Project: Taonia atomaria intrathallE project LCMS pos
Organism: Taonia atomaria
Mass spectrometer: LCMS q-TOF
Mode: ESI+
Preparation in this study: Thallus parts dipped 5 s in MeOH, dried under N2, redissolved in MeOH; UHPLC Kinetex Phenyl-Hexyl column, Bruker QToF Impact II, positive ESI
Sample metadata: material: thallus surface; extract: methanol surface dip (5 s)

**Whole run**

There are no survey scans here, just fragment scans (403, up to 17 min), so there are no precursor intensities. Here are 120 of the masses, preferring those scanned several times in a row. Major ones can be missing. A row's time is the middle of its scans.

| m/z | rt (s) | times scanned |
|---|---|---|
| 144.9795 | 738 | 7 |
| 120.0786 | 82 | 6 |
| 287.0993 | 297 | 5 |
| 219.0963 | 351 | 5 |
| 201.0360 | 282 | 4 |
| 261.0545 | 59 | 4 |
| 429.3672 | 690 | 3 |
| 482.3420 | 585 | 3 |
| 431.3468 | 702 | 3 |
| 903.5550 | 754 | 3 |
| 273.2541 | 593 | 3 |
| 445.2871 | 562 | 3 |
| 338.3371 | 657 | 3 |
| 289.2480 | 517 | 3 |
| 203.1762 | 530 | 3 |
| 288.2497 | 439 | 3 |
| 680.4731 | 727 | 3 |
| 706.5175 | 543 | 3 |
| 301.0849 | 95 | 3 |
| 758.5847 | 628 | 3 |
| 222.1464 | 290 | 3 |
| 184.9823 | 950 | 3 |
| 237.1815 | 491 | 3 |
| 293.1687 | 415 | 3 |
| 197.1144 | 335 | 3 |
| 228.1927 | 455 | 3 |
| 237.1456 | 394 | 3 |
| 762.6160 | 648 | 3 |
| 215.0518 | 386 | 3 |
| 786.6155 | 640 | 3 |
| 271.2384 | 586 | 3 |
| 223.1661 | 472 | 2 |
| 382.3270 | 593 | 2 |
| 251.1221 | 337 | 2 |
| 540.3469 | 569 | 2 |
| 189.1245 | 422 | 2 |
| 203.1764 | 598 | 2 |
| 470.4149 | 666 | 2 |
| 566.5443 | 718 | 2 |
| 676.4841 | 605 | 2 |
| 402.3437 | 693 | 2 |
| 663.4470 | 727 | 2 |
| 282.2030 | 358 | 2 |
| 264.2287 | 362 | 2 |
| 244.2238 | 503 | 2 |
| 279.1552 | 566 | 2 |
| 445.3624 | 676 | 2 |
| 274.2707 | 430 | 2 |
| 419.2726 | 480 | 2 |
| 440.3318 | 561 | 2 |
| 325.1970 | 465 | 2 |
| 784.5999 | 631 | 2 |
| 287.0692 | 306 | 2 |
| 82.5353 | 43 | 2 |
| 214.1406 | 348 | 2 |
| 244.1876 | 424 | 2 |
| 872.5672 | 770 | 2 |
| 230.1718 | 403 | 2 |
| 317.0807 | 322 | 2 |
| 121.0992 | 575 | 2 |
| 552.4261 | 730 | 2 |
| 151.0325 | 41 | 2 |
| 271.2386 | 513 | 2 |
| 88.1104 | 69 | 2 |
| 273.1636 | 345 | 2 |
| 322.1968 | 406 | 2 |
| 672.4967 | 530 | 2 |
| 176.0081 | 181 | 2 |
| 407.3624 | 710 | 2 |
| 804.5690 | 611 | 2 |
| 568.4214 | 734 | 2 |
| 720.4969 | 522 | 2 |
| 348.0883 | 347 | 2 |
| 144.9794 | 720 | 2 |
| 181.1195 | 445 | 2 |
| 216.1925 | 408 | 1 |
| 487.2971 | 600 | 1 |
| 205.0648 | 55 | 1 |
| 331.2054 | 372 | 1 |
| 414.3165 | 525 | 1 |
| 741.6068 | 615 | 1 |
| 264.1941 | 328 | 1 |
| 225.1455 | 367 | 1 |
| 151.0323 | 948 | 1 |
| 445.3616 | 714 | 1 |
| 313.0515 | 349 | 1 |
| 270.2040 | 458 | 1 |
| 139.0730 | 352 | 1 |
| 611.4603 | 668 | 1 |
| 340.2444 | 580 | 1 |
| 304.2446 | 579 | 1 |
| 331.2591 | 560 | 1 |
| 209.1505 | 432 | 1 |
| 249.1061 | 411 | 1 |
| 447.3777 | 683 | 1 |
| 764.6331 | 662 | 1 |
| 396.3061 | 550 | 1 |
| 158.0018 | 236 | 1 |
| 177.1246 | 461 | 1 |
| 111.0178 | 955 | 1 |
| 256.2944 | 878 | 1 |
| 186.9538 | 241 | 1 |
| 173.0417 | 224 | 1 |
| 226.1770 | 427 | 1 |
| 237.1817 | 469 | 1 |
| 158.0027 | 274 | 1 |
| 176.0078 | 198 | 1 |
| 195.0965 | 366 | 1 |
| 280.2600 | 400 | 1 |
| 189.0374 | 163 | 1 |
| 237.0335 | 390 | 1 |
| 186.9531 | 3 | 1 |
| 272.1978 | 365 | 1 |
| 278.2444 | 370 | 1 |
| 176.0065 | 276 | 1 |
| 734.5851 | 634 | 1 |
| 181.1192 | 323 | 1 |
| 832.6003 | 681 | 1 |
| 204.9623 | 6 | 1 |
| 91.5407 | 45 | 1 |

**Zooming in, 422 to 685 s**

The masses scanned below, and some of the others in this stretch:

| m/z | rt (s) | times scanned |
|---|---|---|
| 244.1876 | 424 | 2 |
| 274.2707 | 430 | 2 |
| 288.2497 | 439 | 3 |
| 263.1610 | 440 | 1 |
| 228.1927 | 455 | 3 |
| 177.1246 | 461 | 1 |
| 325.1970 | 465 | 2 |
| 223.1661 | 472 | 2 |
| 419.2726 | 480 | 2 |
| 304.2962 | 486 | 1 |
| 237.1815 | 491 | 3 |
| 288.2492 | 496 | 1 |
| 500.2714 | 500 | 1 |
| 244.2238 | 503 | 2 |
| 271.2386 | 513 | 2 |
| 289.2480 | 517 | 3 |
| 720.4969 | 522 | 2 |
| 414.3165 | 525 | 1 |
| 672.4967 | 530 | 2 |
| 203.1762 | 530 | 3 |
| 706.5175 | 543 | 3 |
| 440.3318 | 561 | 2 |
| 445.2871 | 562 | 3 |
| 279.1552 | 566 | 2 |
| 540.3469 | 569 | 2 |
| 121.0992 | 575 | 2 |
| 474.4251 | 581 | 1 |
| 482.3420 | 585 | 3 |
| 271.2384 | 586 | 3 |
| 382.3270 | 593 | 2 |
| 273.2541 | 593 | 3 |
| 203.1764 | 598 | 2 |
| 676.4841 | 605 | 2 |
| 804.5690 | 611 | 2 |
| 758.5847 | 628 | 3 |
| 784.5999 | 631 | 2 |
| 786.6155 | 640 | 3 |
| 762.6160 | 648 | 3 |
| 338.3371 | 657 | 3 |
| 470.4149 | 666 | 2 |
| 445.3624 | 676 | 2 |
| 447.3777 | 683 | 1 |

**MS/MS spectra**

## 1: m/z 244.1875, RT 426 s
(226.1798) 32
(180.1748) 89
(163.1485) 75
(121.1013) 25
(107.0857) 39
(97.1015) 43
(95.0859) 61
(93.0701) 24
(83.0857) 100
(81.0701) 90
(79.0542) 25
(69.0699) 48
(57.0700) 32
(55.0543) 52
C13H26NO3+; most likely C13H25NO3 as [M+H]+. No structure assigned. (p = 0.99).
Chance of each structure for C13H25NO3 [M+H]+:
- 13-amino-13-oxotridecanoic acid, NC(=O)CCCCCCCCCCCC(=O)O (in silico) 0.19
- something else 0.81
Assigned peaks:
- 226.1798: C13H24NO2+ (loss of H2O)
- 180.1748: C12H22N+ (loss of CH2O2 + H2O)
- 163.1485: C12H19+
- 107.0857: C8H11+
- 97.1015: C7H13+
- 95.0859: C7H11+
- 93.0701: C7H9+
- 83.0857: C6H11+
- 81.0701: C6H9+
- 79.0542: C6H7+
- 69.0699: C5H9+
- 57.0700: C4H9+
- 55.0543: C4H7+

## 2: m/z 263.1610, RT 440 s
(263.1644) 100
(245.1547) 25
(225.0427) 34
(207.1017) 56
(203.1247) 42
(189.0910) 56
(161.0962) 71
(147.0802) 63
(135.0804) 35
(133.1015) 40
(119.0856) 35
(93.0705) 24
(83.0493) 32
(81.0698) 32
The ion is C16H23O3+. (p = 1.00).
Assigned peaks:
- 263.1644: precursor
- 207.1017: C12H15O3+ (loss of C4H8)
- 189.0910: C12H13O2+ (loss of C4H10O)
- 161.0962: C11H13O+
- 147.0802: C10H11O+
- 135.0804: C9H11O+
- 133.1015: C10H13+
- 119.0856: C9H11+
- 93.0705: C7H9+
- 83.0493: C5H7O+
- 81.0698: C6H9+

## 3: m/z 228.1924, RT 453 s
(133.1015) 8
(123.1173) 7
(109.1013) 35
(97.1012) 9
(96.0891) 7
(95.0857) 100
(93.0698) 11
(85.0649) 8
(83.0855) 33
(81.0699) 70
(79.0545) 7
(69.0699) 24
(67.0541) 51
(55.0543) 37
The ion is C13H26NO2+. (p = 1.00).
Assigned peaks:
- 133.1015: C10H13+
- 123.1173: C9H15+
- 109.1013: C8H13+
- 97.1012: C7H13+
- 95.0857: C7H11+
- 93.0698: C7H9+
- 85.0649: C5H9O+
- 83.0855: C6H11+
- 81.0699: C6H9+
- 79.0545: C6H7+
- 69.0699: C5H9+
- 67.0541: C5H7+
- 55.0543: C4H7+

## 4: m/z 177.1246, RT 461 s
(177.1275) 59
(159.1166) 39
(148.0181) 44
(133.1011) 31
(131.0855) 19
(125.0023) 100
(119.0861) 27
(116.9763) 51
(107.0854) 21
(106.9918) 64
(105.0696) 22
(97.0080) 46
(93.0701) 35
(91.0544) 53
C12H17O+; most likely C12H16O as [M+H]+. No structure assigned. (p = 0.73).
Assigned peaks:
- 177.1275: precursor
- 159.1166: C12H15+ (loss of H2O)
- 133.1011: C10H13+ (loss of C2H4O)
- 131.0855: C10H11+ (loss of C2H6O)
- 119.0861: C9H11+ (loss of C3H6O)
- 107.0854: C8H11+ (loss of C4H6O)
- 105.0696: C8H9+ (loss of C4H8O)
- 93.0701: C7H9+ (loss of C5H8O)
- 91.0544: C7H7+ (loss of C5H10O)

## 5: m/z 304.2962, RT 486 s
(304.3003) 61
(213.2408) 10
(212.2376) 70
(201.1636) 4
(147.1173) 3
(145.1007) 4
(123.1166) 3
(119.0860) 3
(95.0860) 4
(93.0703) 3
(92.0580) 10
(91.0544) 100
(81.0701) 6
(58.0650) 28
[M]+ of C21H38N: Benzododecinium, CCCCCCCCCCCC[N+](C)(C)Cc1ccccc1, or an isomer much like it. (p = 0.93).
Assigned peaks:
- 304.3003: precursor
- 212.2376: C14H30N+ (loss of C7H8)
- 95.0860: C7H11+
- 91.0544: C7H7+
- 81.0701: C6H9+
- 58.0650: C3H8N+

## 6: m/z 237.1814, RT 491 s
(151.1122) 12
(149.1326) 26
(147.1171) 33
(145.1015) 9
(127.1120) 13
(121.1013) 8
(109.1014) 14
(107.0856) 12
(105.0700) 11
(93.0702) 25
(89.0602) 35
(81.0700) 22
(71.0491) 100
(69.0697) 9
The ion is C15H25O2+. (p = 1.00).
Assigned peaks:
- 151.1122: C10H15O+ (loss of C5H10O)
- 149.1326: C11H17+ (loss of C4H8O2)
- 147.1171: C11H15+ (loss of C4H10O2)
- 127.1120: C8H15O+
- 109.1014: C8H13+
- 107.0856: C8H11+
- 105.0700: C8H9+
- 93.0702: C7H9+
- 81.0700: C6H9+
- 71.0491: C4H7O+
- 69.0697: C5H9+

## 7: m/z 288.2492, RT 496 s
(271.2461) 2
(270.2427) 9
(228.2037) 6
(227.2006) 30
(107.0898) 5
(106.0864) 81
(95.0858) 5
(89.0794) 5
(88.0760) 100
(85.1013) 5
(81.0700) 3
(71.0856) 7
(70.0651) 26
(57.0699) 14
[M+H]+ of C16H33NO3: Lauryl diethanolamide, CCCCCCCCCCCC(=O)N(CCO)CCO, or an isomer much like it. (p = 0.96).
Chance of each structure for C16H33NO3 [M+H]+:
- Lauryl diethanolamide, CCCCCCCCCCCC(=O)N(CCO)CCO 0.15
- something else 0.85
Assigned peaks:
- 270.2427: C16H32NO2+ (loss of H2O)
- 227.2006: C14H27O2+ (loss of C2H7NO)
- 106.0864: C4H12NO2+
- 95.0858: C7H11+
- 88.0760: C4H10NO+
- 85.1013: C6H13+
- 71.0856: C5H11+
- 70.0651: C4H8N+
- 57.0699: C4H9+

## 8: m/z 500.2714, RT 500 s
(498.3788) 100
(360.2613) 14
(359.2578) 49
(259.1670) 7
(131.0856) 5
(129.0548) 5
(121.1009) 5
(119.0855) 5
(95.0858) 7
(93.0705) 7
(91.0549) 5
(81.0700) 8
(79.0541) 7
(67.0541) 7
The ion is C25H43NO7P+. Much of the strong signal is not assigned to this ion.

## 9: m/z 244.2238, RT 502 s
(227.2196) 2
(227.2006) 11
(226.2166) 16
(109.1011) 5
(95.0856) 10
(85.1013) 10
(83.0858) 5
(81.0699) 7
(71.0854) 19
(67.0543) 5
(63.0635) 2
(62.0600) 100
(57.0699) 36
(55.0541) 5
[M+H]+ of C14H29NO2: N-lauroylethanolamine, CCCCCCCCCCCC(=O)NCCO, or an isomer much like it. (p = 0.92).
Assigned peaks:
- 227.2006: C14H27O2+ (loss of NH3)
- 226.2166: C14H28NO+ (loss of H2O)
- 109.1011: C8H13+
- 95.0856: C7H11+
- 85.1013: C6H13+
- 83.0858: C6H11+
- 81.0699: C6H9+
- 71.0854: C5H11+
- 67.0543: C5H7+
- 62.0600: C2H8NO+
- 57.0699: C4H9+
- 55.0541: C4H7+

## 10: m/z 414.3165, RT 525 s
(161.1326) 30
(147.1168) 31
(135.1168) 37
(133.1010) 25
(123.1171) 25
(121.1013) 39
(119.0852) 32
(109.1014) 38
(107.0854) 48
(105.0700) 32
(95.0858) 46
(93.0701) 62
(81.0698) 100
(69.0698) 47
C23H44NO5+; most likely C23H40O5 as [M+NH4]+. No structure assigned. (p = 0.96).
Assigned peaks:
- 161.1326: C12H17+
- 147.1168: C11H15+
- 135.1168: C10H15+
- 133.1010: C10H13+
- 123.1171: C9H15+
- 119.0852: C9H11+
- 109.1014: C8H13+
- 107.0854: C8H11+
- 105.0700: C8H9+
- 95.0858: C7H11+
- 93.0701: C7H9+
- 81.0698: C6H9+
- 69.0698: C5H9+

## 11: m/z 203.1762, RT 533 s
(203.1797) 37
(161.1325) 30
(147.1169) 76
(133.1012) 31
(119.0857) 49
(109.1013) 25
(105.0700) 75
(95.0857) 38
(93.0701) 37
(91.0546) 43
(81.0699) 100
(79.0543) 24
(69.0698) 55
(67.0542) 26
The ion is C15H23+. (p = 0.92).
Assigned peaks:
- 203.1797: precursor
- 161.1325: C12H17+ (loss of C3H6)
- 147.1169: C11H15+ (loss of C4H8)
- 133.1012: C10H13+ (loss of C5H10)
- 119.0857: C9H11+ (loss of C6H12)
- 109.1013: C8H13+ (loss of C7H10)
- 105.0700: C8H9+ (loss of C7H14)
- 95.0857: C7H11+
- 93.0701: C7H9+
- 91.0546: C7H7+
- 81.0699: C6H9+
- 79.0543: C6H7+
- 69.0698: C5H9+
- 67.0542: C5H7+

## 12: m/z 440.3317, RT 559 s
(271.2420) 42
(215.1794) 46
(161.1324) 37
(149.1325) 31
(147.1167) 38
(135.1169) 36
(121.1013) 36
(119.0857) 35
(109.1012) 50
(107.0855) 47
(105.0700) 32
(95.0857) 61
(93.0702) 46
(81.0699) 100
C25H46NO5+; most likely C25H42O5 as [M+NH4]+. No structure assigned. This ion alone may not settle the call. (p = 0.91).
Assigned peaks:
- 215.1794: C16H23+
- 161.1324: C12H17+
- 149.1325: C11H17+
- 147.1167: C11H15+
- 135.1169: C10H15+
- 119.0857: C9H11+
- 109.1012: C8H13+
- 107.0855: C8H11+
- 105.0700: C8H9+
- 95.0857: C7H11+
- 93.0702: C7H9+
- 81.0699: C6H9+

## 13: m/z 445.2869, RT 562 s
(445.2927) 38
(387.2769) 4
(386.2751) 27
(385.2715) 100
Elutes with scan 12, and the two masses fit one molecule, C25H42O5, as [M+NH4]+ there and [M+Na]+ here. That would make the ion C25H42NaO5+.
Assigned peaks:
- 445.2927: precursor
- 385.2715: C23H38NaO3+ (loss of C2H4O2)

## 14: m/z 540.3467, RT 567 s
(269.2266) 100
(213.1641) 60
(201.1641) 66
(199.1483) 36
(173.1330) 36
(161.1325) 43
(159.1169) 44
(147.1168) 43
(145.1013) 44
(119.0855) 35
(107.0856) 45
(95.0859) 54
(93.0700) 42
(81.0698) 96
C29H50NO8+; most likely C29H46O8 as [M+NH4]+. No structure assigned. (p = 0.97). Class: Prenol lipids.
Assigned peaks:
- 269.2266: C20H29+
- 213.1641: C16H21+
- 201.1641: C15H21+
- 199.1483: C15H19+
- 173.1330: C13H17+
- 161.1325: C12H17+
- 159.1169: C12H15+
- 147.1168: C11H15+
- 145.1013: C11H13+
- 119.0855: C9H11+
- 107.0856: C8H11+
- 95.0859: C7H11+
- 93.0700: C7H9+
- 81.0698: C6H9+

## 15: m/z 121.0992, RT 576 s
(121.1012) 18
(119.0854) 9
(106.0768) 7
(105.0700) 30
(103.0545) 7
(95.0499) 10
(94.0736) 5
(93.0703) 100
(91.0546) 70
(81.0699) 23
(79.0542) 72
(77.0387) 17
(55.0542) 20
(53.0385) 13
Ion formula probably C9H13+. This scan alone may not settle the call. (p = 0.79).
Assigned peaks:
- 105.0700: C8H9+ (loss of CH4)
- 93.0703: C7H9+ (loss of C2H4)
- 91.0546: C7H7+ (loss of C2H6)
- 81.0699: C6H9+ (loss of C3H4)
- 79.0542: C6H7+ (loss of C3H6)
- 77.0387: C6H5+ (loss of C3H8)
- 55.0542: C4H7+ (loss of C5H6)
- 53.0385: C4H5+ (loss of C5H8)

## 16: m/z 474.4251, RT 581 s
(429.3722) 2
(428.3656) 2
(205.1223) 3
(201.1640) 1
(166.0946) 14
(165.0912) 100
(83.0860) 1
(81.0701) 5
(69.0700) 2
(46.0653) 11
Ion formula probably C31H56NO2+. (p = 0.56).
Chance of each structure for C31H55NO2 [M+H]+:
- CCNCc1c(O)c(C)c(C)c2c1CCC(C)(CCCC(C)CCCC(C)CCCC(C)C)O2 0.05
- Cc1c(C)c2c(c(C)c1O)CC(C(C)N)C(C)(CCCC(C)CCCC(C)CCCC(C)C)O2 0.04
- Cc1c(C)c2c(c(C)c1O)CCC(C)(CCCC(C)CCCC(C)CCCC(C)CN(C)C)O2 (in silico) 0.04
- something else 0.87
Assigned peaks:
- 165.0912: C10H13O2+
- 81.0701: C6H9+
- 46.0653: C2H8N+

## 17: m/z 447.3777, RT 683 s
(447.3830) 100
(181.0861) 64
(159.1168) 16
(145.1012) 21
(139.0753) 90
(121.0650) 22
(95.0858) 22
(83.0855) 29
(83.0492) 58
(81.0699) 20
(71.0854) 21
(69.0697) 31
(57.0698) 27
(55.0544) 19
C29H51O3+; most likely C29H50O3 as [M+H]+. No structure assigned. (p = 0.84).
Chance of each structure for C29H50O3 [M+H]+:
- CC1=C(C)C(=O)C2(CCC(C)CCCC(C)CCCC(C)CCCC(C)C)OC2(C)C1=O 0.11
- Tocopherylquinone, CC1=C(C)C(=O)C(CCC(C)(O)CCCC(C)CCCC(C)CCCC(C)C)=C(C)C1=O 0.08
- CC1=C(C)C2=C(CCC(C)(CCCC(C)CCCC(C)CCCC(C)C)O2)C(C)(O)C1=O 0.05
- something else 0.76
Assigned peaks:
- 447.3830: precursor
- 181.0861: C10H13O3+
- 159.1168: C12H15+
- 145.1012: C11H13+
- 139.0753: C8H11O2+
- 121.0650: C8H9O+
- 95.0858: C7H11+
- 83.0855: C6H11+
- 83.0492: C5H7O+
- 81.0699: C6H9+
- 71.0854: C5H11+
- 69.0697: C5H9+
- 57.0698: C4H9+
- 55.0544: C4H7+

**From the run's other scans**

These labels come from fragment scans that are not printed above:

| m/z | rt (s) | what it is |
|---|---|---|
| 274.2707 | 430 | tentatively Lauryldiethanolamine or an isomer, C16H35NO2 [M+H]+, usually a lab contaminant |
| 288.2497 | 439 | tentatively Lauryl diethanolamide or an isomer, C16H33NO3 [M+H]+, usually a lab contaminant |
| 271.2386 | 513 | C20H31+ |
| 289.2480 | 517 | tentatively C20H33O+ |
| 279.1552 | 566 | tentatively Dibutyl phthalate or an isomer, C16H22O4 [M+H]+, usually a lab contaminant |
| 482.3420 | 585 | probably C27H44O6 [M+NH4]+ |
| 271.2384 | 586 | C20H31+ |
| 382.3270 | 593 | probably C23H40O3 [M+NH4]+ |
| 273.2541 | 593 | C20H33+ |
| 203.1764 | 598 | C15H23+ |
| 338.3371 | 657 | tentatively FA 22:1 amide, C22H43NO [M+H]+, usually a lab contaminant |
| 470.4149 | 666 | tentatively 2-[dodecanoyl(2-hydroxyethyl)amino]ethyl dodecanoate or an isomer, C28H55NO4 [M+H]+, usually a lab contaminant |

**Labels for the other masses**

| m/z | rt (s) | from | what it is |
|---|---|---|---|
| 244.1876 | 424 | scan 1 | probably C13H25NO3 [M+H]+ |
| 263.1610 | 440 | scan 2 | C16H23O3+ |
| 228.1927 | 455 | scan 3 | C13H26NO2+ |
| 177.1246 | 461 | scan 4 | probably C12H16O [M+H]+ |
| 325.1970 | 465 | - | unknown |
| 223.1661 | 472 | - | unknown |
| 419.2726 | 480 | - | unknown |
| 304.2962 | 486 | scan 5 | Benzododecinium or an isomer, C21H38N [M]+, usually a lab contaminant |
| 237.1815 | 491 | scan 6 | C15H25O2+ |
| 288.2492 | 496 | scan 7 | Lauryl diethanolamide or an isomer, C16H33NO3 [M+H]+, usually a lab contaminant |
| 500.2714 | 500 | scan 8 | probably C25H43NO7P+ (the spectrum may be mixed) |
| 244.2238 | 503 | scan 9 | N-lauroylethanolamine or an isomer, C14H29NO2 [M+H]+ |
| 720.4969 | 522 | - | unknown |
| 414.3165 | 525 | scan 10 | probably C23H40O5 [M+NH4]+ |
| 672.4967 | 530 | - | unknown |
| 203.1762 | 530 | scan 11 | C15H23+ |
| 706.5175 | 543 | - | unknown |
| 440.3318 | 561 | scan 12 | probably C25H42O5 [M+NH4]+ |
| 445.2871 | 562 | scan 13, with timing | probably [M+Na]+ of the molecule that gives 440.3318 (C25H42O5) |
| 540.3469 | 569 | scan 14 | probably C29H46O8 [M+NH4]+ |
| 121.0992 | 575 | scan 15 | tentatively C9H13+ |
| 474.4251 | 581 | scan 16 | tentatively C31H56NO2+ |
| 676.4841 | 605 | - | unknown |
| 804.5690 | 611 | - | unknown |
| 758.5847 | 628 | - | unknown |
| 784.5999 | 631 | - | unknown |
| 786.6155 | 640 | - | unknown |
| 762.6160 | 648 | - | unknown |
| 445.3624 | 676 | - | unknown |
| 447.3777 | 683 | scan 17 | probably C29H50O3 [M+H]+ |

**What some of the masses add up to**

- At 561 s, 2 masses probably come from one molecule, C25H42O5: 440.3318 [M+NH4]+ and 445.2871 [M+Na]+.